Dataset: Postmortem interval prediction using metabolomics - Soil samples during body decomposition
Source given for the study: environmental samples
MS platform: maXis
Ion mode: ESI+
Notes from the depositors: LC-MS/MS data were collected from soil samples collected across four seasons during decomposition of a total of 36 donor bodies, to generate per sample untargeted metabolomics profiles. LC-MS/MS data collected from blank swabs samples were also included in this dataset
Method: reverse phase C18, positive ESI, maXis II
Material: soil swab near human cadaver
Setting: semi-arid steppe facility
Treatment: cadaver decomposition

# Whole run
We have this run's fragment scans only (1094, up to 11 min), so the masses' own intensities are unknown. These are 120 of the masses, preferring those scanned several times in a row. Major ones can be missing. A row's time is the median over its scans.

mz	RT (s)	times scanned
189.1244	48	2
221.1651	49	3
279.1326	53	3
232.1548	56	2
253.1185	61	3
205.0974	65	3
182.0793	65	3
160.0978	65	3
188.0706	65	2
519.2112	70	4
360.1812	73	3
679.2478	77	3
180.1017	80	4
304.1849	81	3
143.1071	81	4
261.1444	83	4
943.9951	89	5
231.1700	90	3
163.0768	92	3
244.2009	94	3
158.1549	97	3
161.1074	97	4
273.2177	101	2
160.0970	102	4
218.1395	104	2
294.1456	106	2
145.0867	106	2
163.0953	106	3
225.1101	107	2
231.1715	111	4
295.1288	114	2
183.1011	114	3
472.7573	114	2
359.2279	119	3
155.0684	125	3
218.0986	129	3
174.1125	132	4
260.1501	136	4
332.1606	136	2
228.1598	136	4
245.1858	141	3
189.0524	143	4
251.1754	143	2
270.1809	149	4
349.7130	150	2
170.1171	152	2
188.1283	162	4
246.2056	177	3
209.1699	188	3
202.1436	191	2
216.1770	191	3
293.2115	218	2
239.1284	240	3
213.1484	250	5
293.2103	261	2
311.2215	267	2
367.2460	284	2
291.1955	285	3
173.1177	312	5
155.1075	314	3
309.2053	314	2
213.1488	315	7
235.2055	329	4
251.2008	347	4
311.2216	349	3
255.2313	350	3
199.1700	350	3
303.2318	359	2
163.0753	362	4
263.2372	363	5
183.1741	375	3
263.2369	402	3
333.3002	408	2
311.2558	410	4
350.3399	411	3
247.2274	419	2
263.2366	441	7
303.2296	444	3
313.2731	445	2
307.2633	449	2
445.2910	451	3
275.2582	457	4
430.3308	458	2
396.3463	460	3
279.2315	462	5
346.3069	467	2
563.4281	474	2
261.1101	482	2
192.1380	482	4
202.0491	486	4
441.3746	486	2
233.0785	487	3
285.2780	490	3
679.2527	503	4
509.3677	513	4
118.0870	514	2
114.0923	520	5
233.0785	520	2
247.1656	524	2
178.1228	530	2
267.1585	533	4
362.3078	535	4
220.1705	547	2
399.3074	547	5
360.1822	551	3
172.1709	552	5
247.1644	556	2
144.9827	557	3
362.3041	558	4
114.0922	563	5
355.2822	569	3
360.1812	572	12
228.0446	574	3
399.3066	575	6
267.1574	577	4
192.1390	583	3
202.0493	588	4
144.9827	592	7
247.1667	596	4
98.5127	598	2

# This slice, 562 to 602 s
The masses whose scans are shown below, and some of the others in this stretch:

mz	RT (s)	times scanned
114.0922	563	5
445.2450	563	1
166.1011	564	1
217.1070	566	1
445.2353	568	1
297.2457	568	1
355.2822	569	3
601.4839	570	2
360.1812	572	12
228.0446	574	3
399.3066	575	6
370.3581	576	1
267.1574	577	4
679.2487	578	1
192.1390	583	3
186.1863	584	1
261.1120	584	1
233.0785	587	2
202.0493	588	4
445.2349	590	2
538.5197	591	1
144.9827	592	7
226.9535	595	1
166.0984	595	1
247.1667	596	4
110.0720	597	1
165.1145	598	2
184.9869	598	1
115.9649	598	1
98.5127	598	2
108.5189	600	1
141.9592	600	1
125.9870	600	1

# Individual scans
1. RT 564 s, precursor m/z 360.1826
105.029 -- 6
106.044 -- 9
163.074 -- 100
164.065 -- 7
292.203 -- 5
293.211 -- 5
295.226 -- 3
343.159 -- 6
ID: [M+NH4]+ of C20H22O5; a weak lead is Di(propylene glycol) dibenzoate, CC(COCC(C)OC(=O)c1ccccc1)OC(=O)c1ccccc1 or something close to it. This scan alone may not settle the call. Confidence 0.59.
Peak formulas, by exact mass:
- 163.074 C10H11O2+
Chance of each structure for C20H22O5 [M+NH4]+:
- Di(propylene glycol) dibenzoate, CC(COCC(C)OC(=O)c1ccccc1)OC(=O)c1ccccc1: 0.26
- 2-(2-benzoyloxypropoxy)propyl benzoate, CC(COC(=O)c1ccccc1)OCC(C)OC(=O)c1ccccc1: 0.09
- 2-(1-benzoyloxypropan-2-yloxy)propyl benzoate, CC(COC(=O)c1ccccc1)OC(C)COC(=O)c1ccccc1: 0.08
- 3-(3-benzoyloxypropoxy)propyl benzoate, O=C(OCCCOCCCOC(=O)c1ccccc1)c1ccccc1: 0.06
- not listed: 0.51

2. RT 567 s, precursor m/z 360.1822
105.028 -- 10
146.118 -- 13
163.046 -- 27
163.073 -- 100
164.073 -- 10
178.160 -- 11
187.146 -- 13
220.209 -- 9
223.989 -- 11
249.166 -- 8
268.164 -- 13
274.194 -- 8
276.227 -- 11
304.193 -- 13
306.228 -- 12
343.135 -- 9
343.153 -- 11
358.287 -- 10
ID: Tentative composition C20H26NO5+. This scan alone may not settle the call. Much of the strong signal is not assigned to this ion.

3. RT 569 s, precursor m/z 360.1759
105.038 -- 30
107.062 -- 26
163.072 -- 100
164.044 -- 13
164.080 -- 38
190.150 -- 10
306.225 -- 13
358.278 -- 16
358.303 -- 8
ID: Tentative composition C20H26NO5+. This scan alone may not settle the call. Much of the strong signal is not assigned to this ion.

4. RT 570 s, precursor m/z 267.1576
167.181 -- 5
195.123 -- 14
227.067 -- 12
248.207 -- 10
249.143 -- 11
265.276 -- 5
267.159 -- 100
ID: Tentative composition C15H23O4+. This scan alone may not settle the call.

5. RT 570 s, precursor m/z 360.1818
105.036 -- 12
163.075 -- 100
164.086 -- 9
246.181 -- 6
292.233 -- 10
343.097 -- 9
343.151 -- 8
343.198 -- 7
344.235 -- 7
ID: Tentative composition C20H26NO5+. This scan alone may not settle the call. Confidence 0.82.
Peak formulas, by exact mass:
- 343.151 C20H23O5+ (NH3 lost)
- 163.075 C10H11O2+

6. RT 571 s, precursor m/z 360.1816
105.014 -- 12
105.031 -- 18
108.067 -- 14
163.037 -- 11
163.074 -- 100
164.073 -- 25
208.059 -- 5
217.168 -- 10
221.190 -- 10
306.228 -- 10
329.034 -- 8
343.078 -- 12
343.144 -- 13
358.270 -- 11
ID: [M+NH4]+ of C20H22O5; probably Di(propylene glycol) dibenzoate, CC(COCC(C)OC(=O)c1ccccc1)OC(=O)c1ccccc1 or a near isomer. Confidence 0.79. Likely class: Benzene and substituted derivatives. This scan alone may not settle the call.
Peak formulas, by exact mass:
- 208.059 C10H10NO4+
- 163.074 C10H11O2+
Chance of each structure for C20H22O5 [M+NH4]+:
- Di(propylene glycol) dibenzoate, CC(COCC(C)OC(=O)c1ccccc1)OC(=O)c1ccccc1: 0.46
- 2-(2-benzoyloxypropoxy)propyl benzoate, CC(COC(=O)c1ccccc1)OCC(C)OC(=O)c1ccccc1: 0.19
- 2-(1-benzoyloxypropan-2-yloxy)propyl benzoate, CC(COC(=O)c1ccccc1)OC(C)COC(=O)c1ccccc1: 0.09
- 3-(3-benzoyloxypropoxy)propyl benzoate, O=C(OCCCOCCCOC(=O)c1ccccc1)c1ccccc1: 0.08
- not listed: 0.18

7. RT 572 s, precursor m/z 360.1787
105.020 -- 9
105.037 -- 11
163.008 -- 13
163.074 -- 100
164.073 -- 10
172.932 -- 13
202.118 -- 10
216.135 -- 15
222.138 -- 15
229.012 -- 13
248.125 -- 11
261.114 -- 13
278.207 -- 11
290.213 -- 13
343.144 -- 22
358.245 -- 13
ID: [M+NH4]+ of C20H22O5; probably Di(propylene glycol) dibenzoate, CC(COCC(C)OC(=O)c1ccccc1)OC(=O)c1ccccc1 or a near isomer. Confidence 0.79. Likely class: Benzene and substituted derivatives. This scan alone may not settle the call.
Peak formulas, by exact mass:
- 261.114 C15H17O4+ (C5H9NO lost)
- 163.074 C10H11O2+
Chance of each structure for C20H22O5 [M+NH4]+:
- Di(propylene glycol) dibenzoate, CC(COCC(C)OC(=O)c1ccccc1)OC(=O)c1ccccc1: 0.46
- 2-(2-benzoyloxypropoxy)propyl benzoate, CC(COC(=O)c1ccccc1)OCC(C)OC(=O)c1ccccc1: 0.19
- 2-(1-benzoyloxypropan-2-yloxy)propyl benzoate, CC(COC(=O)c1ccccc1)OC(C)COC(=O)c1ccccc1: 0.09
- 3-(3-benzoyloxypropoxy)propyl benzoate, O=C(OCCCOCCCOC(=O)c1ccccc1)c1ccccc1: 0.08
- not listed: 0.18

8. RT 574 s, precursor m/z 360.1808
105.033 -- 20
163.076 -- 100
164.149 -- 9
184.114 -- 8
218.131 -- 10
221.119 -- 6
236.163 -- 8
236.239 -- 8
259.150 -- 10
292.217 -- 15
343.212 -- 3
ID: Tentative composition C20H26NO5+. This scan alone may not settle the call. Confidence 0.82.
Peak formulas, by exact mass:
- 236.163 C14H22NO2+
- 221.119 C13H17O3+
- 163.076 C10H11O2+
- 105.033 C7H5O+

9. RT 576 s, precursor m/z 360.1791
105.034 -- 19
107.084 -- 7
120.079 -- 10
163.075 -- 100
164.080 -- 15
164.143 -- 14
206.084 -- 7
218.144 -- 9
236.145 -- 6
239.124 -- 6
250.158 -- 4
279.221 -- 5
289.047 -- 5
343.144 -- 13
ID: Tentatively Di(propylene glycol) dibenzoate, CC(COCC(C)OC(=O)c1ccccc1)OC(=O)c1ccccc1 (C20H22O5, [M+NH4]+). Confidence 0.59. Likely class: Benzene and substituted derivatives.
Peak formulas, by exact mass:
- 236.145 C17H18N+
- 164.143 C11H18N+
- 163.075 C10H11O2+
- 107.084 C8H11+
- 105.034 C7H5O+
Chance of each structure for C20H22O5 [M+NH4]+:
- Di(propylene glycol) dibenzoate, CC(COCC(C)OC(=O)c1ccccc1)OC(=O)c1ccccc1: 0.59
- 2-(2-benzoyloxypropoxy)propyl benzoate, CC(COC(=O)c1ccccc1)OCC(C)OC(=O)c1ccccc1: 0.14
- 2-(1-benzoyloxypropan-2-yloxy)propyl benzoate, CC(COC(=O)c1ccccc1)OC(C)COC(=O)c1ccccc1: 0.06
- 3-(3-benzoyloxypropoxy)propyl benzoate, O=C(OCCCOCCCOC(=O)c1ccccc1)c1ccccc1: 0.04
- not listed: 0.17

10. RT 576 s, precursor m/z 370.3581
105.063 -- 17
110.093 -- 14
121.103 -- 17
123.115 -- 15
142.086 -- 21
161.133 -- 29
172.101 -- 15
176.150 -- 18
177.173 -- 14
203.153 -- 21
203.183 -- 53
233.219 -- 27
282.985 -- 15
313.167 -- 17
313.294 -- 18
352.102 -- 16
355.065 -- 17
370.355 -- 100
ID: Fragments with one fitting formula: 121.103 C9H13+.

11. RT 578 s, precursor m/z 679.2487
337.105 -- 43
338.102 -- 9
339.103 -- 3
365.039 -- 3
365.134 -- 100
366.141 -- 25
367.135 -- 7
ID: Formula candidates: C40H39O10+ 0.12.

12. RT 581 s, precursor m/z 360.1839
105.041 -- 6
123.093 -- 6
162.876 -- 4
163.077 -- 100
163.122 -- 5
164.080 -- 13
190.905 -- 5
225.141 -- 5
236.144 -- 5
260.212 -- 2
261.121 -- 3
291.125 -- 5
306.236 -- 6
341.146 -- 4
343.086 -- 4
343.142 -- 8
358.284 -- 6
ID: Tentatively Di(propylene glycol) dibenzoate, CC(COCC(C)OC(=O)c1ccccc1)OC(=O)c1ccccc1 (C20H22O5, [M+NH4]+). Confidence 0.56. Likely class: Benzene and substituted derivatives. This scan alone may not settle the call.
Peak formulas, by exact mass:
- 291.125 C16H19O5+ (C4H7N lost)
- 236.144 C17H18N+
- 163.077 C10H11O2+
Chance of each structure for C20H22O5 [M+NH4]+:
- Di(propylene glycol) dibenzoate, CC(COCC(C)OC(=O)c1ccccc1)OC(=O)c1ccccc1: 0.56
- 2-(2-benzoyloxypropoxy)propyl benzoate, CC(COC(=O)c1ccccc1)OCC(C)OC(=O)c1ccccc1: 0.10
- 2-(1-benzoyloxypropan-2-yloxy)propyl benzoate, CC(COC(=O)c1ccccc1)OC(C)COC(=O)c1ccccc1: 0.05
- 3-(3-benzoyloxypropoxy)propyl benzoate, O=C(OCCCOCCCOC(=O)c1ccccc1)c1ccccc1: 0.04
- not listed: 0.25

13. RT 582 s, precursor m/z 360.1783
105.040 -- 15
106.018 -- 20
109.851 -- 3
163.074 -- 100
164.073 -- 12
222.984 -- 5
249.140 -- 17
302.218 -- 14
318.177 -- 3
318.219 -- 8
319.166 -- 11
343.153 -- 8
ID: Tentatively Di(propylene glycol) dibenzoate, CC(COCC(C)OC(=O)c1ccccc1)OC(=O)c1ccccc1 (C20H22O5, [M+NH4]+). Confidence 0.56. Likely class: Benzene and substituted derivatives. This scan alone may not settle the call.
Peak formulas, by exact mass:
- 343.153 C20H23O5+ (NH3 lost)
- 163.074 C10H11O2+
Chance of each structure for C20H22O5 [M+NH4]+:
- Di(propylene glycol) dibenzoate, CC(COCC(C)OC(=O)c1ccccc1)OC(=O)c1ccccc1: 0.56
- 2-(2-benzoyloxypropoxy)propyl benzoate, CC(COC(=O)c1ccccc1)OCC(C)OC(=O)c1ccccc1: 0.10
- 2-(1-benzoyloxypropan-2-yloxy)propyl benzoate, CC(COC(=O)c1ccccc1)OC(C)COC(=O)c1ccccc1: 0.05
- 3-(3-benzoyloxypropoxy)propyl benzoate, O=C(OCCCOCCCOC(=O)c1ccccc1)c1ccccc1: 0.04
- not listed: 0.25

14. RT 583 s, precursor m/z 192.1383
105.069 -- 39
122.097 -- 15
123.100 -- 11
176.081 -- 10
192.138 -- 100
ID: Likely formula C12H17NO ([M+H]+, ion C12H18NO+). Confidence 0.90.
Peak formulas, by exact mass:
- 192.138 C12H18NO+ precursor
- 122.097 C8H12N+ (C4H6O lost)
- 105.069 C8H9+ (C4H9NO lost)
Chance of each structure for C12H17NO [M+H]+:
- C4 0 N-Acyl 2-phenylethylamine, CCCC(=O)NCCc1ccccc1: 0.37
- N-Phenethylisobutyramide, CC(C)C(=O)NCCc1ccccc1: 0.18
- not listed: 0.45

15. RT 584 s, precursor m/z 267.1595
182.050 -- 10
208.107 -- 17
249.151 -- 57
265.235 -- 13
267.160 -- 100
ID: Tentative composition C15H23O4+. This scan alone may not settle the call. Confidence 0.87.
Peak formulas, by exact mass:
- 267.160 C15H23O4+ precursor
- 249.151 C15H21O3+ (H2O lost)
Chance of each structure for C15H22O4 [M+H]+:
- methyl 4-[4-(3-hydroxybutyl)phenoxy]butanoate, COC(=O)CCCOc1ccc(CCC(C)O)cc1: 0.10
- Sambucinol, CC1=CC23OC4C(O)CC(C)(C4(CO)O2)C3(C)CC1: 0.03
- not listed: 0.87

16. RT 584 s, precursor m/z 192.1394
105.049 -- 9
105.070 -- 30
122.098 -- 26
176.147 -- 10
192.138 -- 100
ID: Tentative composition C12H18NO+. Confidence 0.53.
Peak formulas, by exact mass:
- 192.138 C12H18NO+ precursor
- 122.098 C8H12N+ (C4H6O lost)
- 105.070 C8H9+ (C4H9NO lost)
Chance of each structure for C12H17NO [M+H]+:
- C4 0 N-Acyl 2-phenylethylamine, CCCC(=O)NCCc1ccccc1: 0.37
- N-Phenethylisobutyramide, CC(C)C(=O)NCCc1ccccc1: 0.13
- not listed: 0.50

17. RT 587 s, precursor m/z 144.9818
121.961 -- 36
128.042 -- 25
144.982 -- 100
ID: The ion is C5H2N2NaS+. This scan alone may not settle the call.

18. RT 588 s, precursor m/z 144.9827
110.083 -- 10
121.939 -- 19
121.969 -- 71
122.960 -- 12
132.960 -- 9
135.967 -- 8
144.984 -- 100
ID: Tentative composition C5H2N2NaS+.

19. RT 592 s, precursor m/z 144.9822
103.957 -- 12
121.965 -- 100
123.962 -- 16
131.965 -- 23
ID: Tentative composition C5H2N2NaS+. This scan alone may not settle the call. Much of the strong signal is not assigned to this ion.

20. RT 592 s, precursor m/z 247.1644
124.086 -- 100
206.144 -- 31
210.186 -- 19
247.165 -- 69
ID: Tentative composition C12H19N6+. This scan alone may not settle the call. Confidence 0.86.
Peak formulas, by exact mass:
- 247.165 C12H19N6+ precursor
- 124.086 C6H10N3+

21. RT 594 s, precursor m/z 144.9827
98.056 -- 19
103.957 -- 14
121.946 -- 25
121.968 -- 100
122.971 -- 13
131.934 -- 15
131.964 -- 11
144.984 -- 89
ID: Tentative composition C5H2N2NaS+. This scan alone may not settle the call. Much of the strong signal is not assigned to this ion.

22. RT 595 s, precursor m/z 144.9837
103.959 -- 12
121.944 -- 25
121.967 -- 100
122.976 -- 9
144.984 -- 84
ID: Tentative composition C5H2N2NaS+. This scan alone may not settle the call. Much of the strong signal is not assigned to this ion.

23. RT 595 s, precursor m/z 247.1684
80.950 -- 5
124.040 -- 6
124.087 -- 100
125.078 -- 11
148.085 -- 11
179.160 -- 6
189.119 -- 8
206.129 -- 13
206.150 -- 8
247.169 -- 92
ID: Tentative composition C12H19N6+. This scan alone may not settle the call. Confidence 0.85.
Peak formulas, by exact mass:
- 247.169 C12H19N6+ precursor
- 124.087 C6H10N3+

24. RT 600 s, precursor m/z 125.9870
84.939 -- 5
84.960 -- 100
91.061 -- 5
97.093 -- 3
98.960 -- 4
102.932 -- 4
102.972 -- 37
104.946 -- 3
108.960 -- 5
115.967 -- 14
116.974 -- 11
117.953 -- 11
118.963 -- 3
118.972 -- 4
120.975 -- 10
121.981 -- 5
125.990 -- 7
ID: Likely inorganic or metal-containing ion. Confidence 0.80.

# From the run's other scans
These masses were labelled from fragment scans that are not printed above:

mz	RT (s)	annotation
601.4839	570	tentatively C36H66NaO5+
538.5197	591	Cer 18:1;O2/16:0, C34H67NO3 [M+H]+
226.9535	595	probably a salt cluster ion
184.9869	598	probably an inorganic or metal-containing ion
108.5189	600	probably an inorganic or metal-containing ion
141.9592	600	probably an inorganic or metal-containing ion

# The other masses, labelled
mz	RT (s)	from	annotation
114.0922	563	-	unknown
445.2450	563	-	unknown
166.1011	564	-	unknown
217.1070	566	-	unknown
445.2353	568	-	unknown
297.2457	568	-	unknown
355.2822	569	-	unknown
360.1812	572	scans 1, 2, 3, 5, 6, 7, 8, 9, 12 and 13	likely Di(propylene glycol) dibenzoate or an isomer, C20H22O5 [M+NH4]+, usually a lab contaminant
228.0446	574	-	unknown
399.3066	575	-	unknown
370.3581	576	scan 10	unknown
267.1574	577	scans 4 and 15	tentatively C15H23O4+
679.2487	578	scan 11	unknown
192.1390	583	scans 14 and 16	probably C12H17NO [M+H]+
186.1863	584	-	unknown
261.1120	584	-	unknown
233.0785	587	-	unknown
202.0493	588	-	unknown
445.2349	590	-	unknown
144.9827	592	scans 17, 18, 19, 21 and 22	probably C5H2N2NaS+
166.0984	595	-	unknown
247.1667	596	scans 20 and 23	tentatively C12H19N6+
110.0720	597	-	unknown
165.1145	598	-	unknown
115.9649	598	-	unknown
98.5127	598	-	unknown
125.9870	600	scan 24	probably an inorganic or metal-containing ion